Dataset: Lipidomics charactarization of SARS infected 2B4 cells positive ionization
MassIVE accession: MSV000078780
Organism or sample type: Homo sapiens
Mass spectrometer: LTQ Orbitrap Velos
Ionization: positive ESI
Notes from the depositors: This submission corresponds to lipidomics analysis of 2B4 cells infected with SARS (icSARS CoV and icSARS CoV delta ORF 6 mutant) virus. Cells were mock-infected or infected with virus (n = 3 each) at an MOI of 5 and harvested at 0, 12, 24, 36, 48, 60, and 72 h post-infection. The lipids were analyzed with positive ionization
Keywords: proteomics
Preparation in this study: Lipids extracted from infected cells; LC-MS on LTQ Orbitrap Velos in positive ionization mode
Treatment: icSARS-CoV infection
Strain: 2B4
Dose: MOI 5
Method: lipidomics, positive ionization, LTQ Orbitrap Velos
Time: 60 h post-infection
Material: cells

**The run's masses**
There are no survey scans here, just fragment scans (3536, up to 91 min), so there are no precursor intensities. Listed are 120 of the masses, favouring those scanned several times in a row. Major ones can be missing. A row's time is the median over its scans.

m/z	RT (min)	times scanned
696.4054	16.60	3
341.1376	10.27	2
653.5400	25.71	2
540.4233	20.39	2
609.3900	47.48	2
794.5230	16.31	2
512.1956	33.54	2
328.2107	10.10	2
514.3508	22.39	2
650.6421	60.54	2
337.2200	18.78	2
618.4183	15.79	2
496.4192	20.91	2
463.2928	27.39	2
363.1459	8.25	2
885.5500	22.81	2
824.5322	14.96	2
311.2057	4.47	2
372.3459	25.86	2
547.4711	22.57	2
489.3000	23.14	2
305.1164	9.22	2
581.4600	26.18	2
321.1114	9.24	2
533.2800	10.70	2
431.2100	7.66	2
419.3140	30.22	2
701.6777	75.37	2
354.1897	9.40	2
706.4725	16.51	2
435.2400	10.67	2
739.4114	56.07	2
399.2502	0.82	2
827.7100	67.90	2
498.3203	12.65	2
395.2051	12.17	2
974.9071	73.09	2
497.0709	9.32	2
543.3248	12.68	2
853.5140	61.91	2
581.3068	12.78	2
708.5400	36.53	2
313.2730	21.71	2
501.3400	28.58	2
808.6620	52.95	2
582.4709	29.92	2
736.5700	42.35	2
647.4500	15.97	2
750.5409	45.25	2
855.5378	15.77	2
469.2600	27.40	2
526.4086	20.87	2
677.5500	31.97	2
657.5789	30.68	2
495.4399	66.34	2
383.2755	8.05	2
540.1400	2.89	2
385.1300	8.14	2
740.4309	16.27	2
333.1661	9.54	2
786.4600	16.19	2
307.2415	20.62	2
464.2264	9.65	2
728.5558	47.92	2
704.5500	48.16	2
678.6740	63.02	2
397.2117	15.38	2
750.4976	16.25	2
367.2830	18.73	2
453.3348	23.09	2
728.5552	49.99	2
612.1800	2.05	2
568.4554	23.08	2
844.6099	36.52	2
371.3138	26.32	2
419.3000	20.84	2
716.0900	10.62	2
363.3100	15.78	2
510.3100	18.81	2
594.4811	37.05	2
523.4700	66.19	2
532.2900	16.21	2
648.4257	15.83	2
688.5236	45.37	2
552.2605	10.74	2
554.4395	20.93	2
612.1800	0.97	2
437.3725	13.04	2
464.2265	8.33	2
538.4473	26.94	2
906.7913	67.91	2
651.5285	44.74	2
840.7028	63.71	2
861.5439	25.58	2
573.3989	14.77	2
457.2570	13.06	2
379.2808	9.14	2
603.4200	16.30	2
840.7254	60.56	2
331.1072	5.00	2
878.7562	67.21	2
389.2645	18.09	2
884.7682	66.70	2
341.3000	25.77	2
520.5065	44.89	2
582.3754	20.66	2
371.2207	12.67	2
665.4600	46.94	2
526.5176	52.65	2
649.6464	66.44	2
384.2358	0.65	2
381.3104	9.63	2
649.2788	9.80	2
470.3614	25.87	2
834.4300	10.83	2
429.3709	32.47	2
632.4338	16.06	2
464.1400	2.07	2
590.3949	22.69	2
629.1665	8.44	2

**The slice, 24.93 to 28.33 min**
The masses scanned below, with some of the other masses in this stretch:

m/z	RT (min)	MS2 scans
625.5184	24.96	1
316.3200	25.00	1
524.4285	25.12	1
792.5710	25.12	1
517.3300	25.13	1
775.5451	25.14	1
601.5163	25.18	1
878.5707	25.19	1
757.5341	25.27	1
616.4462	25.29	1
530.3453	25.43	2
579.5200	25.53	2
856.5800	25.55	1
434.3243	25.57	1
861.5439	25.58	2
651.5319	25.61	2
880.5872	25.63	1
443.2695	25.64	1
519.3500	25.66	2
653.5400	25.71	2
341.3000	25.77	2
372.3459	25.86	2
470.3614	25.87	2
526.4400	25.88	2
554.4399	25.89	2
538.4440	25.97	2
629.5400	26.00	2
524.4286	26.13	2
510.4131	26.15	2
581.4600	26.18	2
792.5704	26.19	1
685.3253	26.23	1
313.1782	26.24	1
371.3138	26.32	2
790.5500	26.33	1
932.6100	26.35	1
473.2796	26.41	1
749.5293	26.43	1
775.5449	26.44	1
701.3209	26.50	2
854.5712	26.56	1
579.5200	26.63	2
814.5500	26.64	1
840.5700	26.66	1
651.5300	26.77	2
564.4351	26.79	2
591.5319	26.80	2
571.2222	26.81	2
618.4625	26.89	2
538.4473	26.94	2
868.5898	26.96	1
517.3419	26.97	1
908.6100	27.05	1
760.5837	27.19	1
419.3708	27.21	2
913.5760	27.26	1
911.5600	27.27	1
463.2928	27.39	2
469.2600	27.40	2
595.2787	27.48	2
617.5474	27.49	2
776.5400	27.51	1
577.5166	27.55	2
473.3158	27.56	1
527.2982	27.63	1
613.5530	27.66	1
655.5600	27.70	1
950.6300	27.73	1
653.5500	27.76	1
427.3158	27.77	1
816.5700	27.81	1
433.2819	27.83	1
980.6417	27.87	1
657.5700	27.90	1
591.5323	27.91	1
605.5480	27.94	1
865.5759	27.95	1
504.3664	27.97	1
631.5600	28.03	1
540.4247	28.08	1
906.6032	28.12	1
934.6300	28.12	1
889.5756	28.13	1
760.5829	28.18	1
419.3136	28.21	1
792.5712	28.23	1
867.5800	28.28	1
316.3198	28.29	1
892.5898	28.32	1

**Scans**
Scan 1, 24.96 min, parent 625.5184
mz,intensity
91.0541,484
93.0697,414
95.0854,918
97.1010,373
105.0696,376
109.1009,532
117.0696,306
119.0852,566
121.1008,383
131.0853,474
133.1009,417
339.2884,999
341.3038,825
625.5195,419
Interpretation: Composition C41H69O4+; not identified further. (p = 0.98). Likely class: Glycerolipids.
Peak assignments:
- 91.0541: C7H7+
- 93.0697: C7H9+
- 95.0854: C7H11+
- 97.1010: C7H13+
- 105.0696: C8H9+
- 109.1009: C8H13+
- 117.0696: C9H9+
- 119.0852: C9H11+
- 121.1008: C9H13+
- 131.0853: C10H11+
- 133.1009: C10H13+
- 339.2884: C21H39O3+
- 341.3038: C21H41O3+
- 625.5195: C41H69O4+ precursor

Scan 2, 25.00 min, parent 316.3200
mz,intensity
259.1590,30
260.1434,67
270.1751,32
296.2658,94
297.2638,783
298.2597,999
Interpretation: Tentative composition C19H42NO2+. Much of the strong signal is not assigned to this ion.

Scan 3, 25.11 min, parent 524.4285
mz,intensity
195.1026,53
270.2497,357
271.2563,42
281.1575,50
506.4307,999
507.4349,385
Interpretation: Composition C31H58NO5+; not identified further. This scan alone may not settle the call.

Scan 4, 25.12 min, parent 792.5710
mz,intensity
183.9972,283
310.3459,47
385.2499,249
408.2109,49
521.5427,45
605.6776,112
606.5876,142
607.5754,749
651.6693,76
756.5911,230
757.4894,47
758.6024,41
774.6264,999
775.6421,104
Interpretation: Tentative composition C42H83NO10P+. This scan alone may not settle the call. Much of the strong signal is not assigned to this ion.

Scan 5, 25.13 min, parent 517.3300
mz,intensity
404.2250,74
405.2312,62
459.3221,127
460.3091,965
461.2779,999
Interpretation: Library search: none. Ranked ion formulas (unconfirmed): C26H49N2O6S+ 0.12.

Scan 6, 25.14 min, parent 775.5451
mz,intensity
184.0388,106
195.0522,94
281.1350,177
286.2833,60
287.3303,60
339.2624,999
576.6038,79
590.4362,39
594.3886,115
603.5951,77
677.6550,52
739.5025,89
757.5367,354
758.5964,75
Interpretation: Tentative composition C42H80O10P+. This scan alone may not settle the call. Much of the strong signal is not assigned to this ion.

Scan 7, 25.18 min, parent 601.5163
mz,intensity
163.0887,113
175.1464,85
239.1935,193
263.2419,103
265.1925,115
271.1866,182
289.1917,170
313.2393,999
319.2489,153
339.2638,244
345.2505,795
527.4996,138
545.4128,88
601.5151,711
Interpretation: Composition C39H69O4+; not identified further. This scan alone may not settle the call.

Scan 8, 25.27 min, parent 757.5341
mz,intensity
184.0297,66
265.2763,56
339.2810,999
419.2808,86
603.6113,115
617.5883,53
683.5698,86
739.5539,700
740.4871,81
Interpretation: Tentative composition C42H78O9P+. Another ion of the same compound would help confirm this. (p = 0.65).
Peak assignments:
- 617.5883: C41H77O3+

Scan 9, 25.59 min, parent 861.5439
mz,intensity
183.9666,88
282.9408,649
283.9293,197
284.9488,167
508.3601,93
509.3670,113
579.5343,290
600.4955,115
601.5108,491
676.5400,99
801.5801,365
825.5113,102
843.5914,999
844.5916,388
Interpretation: Tentative composition C45H82O13P+. Much of the strong signal is not assigned to this ion.

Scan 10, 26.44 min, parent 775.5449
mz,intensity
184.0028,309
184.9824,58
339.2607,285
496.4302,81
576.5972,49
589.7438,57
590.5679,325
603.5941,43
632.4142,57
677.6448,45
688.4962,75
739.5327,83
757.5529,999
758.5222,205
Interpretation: Tentative composition C42H80O10P+. Another ion of the same compound would help confirm this. Much of the strong signal is not assigned to this ion.

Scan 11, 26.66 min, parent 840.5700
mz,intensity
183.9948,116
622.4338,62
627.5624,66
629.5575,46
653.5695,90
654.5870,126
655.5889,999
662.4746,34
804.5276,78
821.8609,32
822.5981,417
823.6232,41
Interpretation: Tentative composition C46H83NO10P+. (p = 0.51).
Peak assignments:
- 653.5695: C40H77O6+

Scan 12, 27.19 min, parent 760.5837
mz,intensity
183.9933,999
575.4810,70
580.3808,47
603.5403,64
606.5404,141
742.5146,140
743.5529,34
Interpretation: Tentative composition C42H83NO8P+. (p = 0.74).
Peak assignments:
- 575.4810: C33H68O5P+

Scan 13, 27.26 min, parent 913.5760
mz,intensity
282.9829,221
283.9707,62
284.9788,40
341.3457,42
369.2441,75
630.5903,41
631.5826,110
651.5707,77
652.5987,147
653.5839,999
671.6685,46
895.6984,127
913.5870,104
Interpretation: Ion C47H87NaO13P+, likely [M+Na]+ of C47H87O13P; structure open. This scan alone may not settle the call. (p = 0.76).
Peak assignments:
- 284.9788: C10H6O8P+

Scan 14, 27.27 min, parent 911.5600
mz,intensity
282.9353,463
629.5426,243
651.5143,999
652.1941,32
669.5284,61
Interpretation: Likely the lipid PI 38:3 (C47H85O13P, [M+Na]+). This scan alone may not settle the call. (p = 0.75)

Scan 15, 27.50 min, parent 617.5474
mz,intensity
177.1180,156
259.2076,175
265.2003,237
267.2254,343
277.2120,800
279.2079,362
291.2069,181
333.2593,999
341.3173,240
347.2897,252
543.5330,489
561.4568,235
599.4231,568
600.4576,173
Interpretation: Tentative composition C40H73O4+.

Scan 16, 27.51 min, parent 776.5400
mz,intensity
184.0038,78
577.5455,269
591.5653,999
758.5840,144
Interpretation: Composition C41H79NO10P+; not identified further. This scan alone may not settle the call.

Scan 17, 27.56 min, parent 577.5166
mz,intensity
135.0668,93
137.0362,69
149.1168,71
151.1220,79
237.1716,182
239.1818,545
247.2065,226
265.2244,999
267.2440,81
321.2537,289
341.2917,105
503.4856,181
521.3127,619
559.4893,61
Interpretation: Composition C37H69O4+; not identified further. This scan alone may not settle the call.

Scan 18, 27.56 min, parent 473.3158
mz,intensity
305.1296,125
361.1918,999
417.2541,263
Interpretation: Tentative composition C29H46O3P+. (p = 0.72). Likely class: Benzene and substituted derivatives.
Peak assignments:
- 305.1296: C17H22O3P+
- 361.1918: C21H30O3P+
- 417.2541: C25H38O3P+

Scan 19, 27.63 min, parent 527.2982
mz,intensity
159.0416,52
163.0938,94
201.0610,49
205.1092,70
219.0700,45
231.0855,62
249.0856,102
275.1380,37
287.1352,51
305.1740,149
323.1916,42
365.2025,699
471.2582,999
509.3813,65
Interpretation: Tentative composition C31H43O7+. This scan alone may not settle the call. Much of the strong signal is not assigned to this ion.

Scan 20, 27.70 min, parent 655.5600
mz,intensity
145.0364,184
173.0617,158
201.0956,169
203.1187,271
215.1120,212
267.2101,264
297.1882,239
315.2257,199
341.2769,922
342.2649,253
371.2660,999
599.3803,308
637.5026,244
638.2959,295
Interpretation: Tentative composition C43H75O4+. This scan alone may not settle the call. Much of the strong signal is not assigned to this ion.

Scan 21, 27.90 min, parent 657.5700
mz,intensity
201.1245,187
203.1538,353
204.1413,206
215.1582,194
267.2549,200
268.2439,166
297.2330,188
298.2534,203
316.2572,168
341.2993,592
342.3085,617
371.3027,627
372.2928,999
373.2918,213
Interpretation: Tentative composition C43H75O4+. The selected precursor is its M+2 isotope peak.

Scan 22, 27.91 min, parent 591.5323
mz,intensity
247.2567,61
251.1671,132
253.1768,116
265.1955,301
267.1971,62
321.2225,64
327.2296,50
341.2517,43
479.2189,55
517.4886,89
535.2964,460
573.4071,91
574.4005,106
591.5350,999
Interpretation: Composition C38H71O4+; not identified further. This scan alone may not settle the call.

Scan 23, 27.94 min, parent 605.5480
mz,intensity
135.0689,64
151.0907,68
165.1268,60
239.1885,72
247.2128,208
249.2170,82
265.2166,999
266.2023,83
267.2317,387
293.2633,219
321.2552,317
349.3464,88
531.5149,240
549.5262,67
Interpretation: Tentative composition C39H73O4+. (p = 0.83).
Peak assignments:
- 165.1268: C11H17O+
- 265.2166: C17H29O2+
- 267.2317: C17H31O2+
- 321.2552: C24H33+
- 349.3464: C24H45O+
- 531.5149: C36H67O2+

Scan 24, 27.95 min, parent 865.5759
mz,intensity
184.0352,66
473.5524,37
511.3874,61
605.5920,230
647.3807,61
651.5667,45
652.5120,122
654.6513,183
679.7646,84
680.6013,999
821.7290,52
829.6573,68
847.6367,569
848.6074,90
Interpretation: Tentative composition C45H86O13P+. Another ion of the same compound would help confirm this.

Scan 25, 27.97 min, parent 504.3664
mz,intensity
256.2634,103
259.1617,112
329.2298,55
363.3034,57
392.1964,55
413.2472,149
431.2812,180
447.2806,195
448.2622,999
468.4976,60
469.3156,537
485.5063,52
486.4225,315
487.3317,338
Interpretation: Tentative composition C30H50NO5+. This scan alone may not settle the call.

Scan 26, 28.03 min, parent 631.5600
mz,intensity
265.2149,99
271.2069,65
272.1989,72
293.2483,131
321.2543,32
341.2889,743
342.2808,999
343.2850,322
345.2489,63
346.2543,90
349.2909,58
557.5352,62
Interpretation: Tentative composition C41H75O4+. This scan alone may not settle the call. Much of the strong signal is not assigned to this ion.

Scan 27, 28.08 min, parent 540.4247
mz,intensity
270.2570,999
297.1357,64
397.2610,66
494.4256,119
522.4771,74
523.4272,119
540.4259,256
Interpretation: Tentative composition C31H58NO6+. This scan alone may not settle the call.

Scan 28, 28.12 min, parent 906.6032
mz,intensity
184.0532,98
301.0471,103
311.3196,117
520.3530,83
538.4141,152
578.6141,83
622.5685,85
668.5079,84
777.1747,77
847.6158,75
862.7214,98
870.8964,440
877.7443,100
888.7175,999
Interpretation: Tentative composition C47H89NO13P+. Another ion of the same compound would help confirm this. Much of the strong signal is not assigned to this ion.

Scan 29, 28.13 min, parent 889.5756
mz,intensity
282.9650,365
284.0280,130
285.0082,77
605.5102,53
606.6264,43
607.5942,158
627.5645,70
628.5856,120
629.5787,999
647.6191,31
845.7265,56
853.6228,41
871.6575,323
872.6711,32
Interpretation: Likely the lipid PI 38:3 (C47H85O13P, [M+H]+). This scan alone may not settle the call. (p = 0.70).
Peak assignments:
- 605.5102: C38H69O5+

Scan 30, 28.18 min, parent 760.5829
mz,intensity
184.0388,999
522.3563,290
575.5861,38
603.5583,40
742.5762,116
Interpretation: Tentative composition C42H83NO8P+. This scan alone may not settle the call. (p = 0.63).
Peak assignments:
- 184.0388: C11H6NO2+
- 522.3563: C26H53NO7P+
- 742.5762: C42H81NO7P+

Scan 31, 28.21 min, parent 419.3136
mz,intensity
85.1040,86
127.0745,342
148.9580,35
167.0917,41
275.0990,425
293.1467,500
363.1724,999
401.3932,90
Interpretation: Composition C26H43O4+; not identified further. This scan alone may not settle the call. Much of the strong signal is not assigned to this ion.

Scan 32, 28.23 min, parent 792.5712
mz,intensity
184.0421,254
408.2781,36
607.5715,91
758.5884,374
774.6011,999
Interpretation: Composition C42H83NO10P+; not identified further. This scan alone may not settle the call. Much of the strong signal is not assigned to this ion.

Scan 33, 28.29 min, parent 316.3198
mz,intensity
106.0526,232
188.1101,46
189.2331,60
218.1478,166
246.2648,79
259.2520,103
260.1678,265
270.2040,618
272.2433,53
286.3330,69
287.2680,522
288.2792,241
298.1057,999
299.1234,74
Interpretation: Tentative composition C19H42NO2+.

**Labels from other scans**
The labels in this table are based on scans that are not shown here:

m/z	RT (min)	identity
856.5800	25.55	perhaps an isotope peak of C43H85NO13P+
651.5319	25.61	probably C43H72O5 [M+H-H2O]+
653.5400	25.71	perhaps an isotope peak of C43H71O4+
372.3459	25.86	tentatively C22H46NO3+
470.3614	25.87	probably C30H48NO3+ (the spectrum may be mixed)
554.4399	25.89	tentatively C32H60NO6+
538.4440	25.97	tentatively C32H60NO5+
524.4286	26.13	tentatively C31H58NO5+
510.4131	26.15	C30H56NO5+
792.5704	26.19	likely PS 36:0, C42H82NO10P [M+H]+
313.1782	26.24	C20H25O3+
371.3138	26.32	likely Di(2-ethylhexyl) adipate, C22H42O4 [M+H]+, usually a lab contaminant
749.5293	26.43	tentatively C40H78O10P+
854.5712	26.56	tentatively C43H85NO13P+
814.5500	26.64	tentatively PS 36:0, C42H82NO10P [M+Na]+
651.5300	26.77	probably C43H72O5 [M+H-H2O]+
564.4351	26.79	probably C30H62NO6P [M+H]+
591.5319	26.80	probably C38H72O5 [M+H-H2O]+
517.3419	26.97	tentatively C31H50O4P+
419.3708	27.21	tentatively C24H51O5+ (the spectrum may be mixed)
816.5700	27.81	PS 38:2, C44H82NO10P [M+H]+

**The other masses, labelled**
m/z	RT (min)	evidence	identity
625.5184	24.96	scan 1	C41H69O4+
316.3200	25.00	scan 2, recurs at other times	tentatively C19H42NO2+ (the spectrum may be mixed) (perhaps background, or a peak's tail)
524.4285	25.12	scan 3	probably C31H58NO5+
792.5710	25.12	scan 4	tentatively C42H83NO10P+ (the spectrum may be mixed)
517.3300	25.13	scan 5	no label
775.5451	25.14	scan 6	tentatively C42H80O10P+ (the spectrum may be mixed)
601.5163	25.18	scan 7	probably C39H69O4+
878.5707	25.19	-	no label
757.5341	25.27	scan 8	tentatively C42H78O9P+
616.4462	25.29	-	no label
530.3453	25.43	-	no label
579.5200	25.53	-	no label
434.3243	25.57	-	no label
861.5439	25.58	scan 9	tentatively C45H82O13P+ (the spectrum may be mixed)
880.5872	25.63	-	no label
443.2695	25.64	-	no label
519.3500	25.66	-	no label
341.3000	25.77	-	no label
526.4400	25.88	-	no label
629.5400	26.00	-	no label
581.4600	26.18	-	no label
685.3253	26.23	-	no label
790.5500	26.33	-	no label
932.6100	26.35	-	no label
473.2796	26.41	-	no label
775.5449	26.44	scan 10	tentatively C42H80O10P+ (the spectrum may be mixed)
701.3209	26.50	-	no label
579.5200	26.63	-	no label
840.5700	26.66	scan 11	tentatively C46H83NO10P+
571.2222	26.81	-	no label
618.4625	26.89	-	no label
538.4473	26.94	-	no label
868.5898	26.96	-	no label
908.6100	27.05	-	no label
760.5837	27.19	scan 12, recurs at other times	tentatively C42H83NO8P+ (perhaps background, or a peak's tail)
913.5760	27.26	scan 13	probably C47H87O13P [M+Na]+
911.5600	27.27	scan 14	likely PI 38:3, C47H85O13P [M+Na]+
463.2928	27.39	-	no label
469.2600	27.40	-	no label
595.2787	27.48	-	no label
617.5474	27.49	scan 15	tentatively C40H73O4+
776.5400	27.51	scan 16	probably C41H79NO10P+
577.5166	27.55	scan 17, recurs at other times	probably C37H69O4+ (perhaps background, or a peak's tail)
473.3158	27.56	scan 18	tentatively C29H46O3P+
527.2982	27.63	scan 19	tentatively C31H43O7+ (the spectrum may be mixed)
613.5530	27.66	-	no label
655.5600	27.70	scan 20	tentatively C43H75O4+ (the spectrum may be mixed)
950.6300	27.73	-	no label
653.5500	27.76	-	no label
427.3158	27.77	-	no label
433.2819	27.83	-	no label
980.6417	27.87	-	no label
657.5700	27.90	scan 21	perhaps an isotope peak of C43H75O4+
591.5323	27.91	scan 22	probably C38H71O4+
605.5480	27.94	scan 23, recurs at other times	tentatively C39H73O4+ (perhaps background, or a peak's tail)
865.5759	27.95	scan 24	tentatively C45H86O13P+
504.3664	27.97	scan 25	tentatively C30H50NO5+
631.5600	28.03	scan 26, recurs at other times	tentatively C41H75O4+ (the spectrum may be mixed) (perhaps background, or a peak's tail)
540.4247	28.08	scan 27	tentatively C31H58NO6+
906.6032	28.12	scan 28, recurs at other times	tentatively C47H89NO13P+ (the spectrum may be mixed) (perhaps background, or a peak's tail)
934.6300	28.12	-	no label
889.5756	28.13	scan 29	likely PI 38:3, C47H85O13P [M+H]+
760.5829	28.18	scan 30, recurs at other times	tentatively C42H83NO8P+ (perhaps background, or a peak's tail)
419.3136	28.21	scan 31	probably C26H43O4+ (the spectrum may be mixed)
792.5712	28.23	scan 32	probably C42H83NO10P+ (the spectrum may be mixed)
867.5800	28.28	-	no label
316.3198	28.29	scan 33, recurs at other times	tentatively C19H42NO2+ (perhaps background, or a peak's tail)
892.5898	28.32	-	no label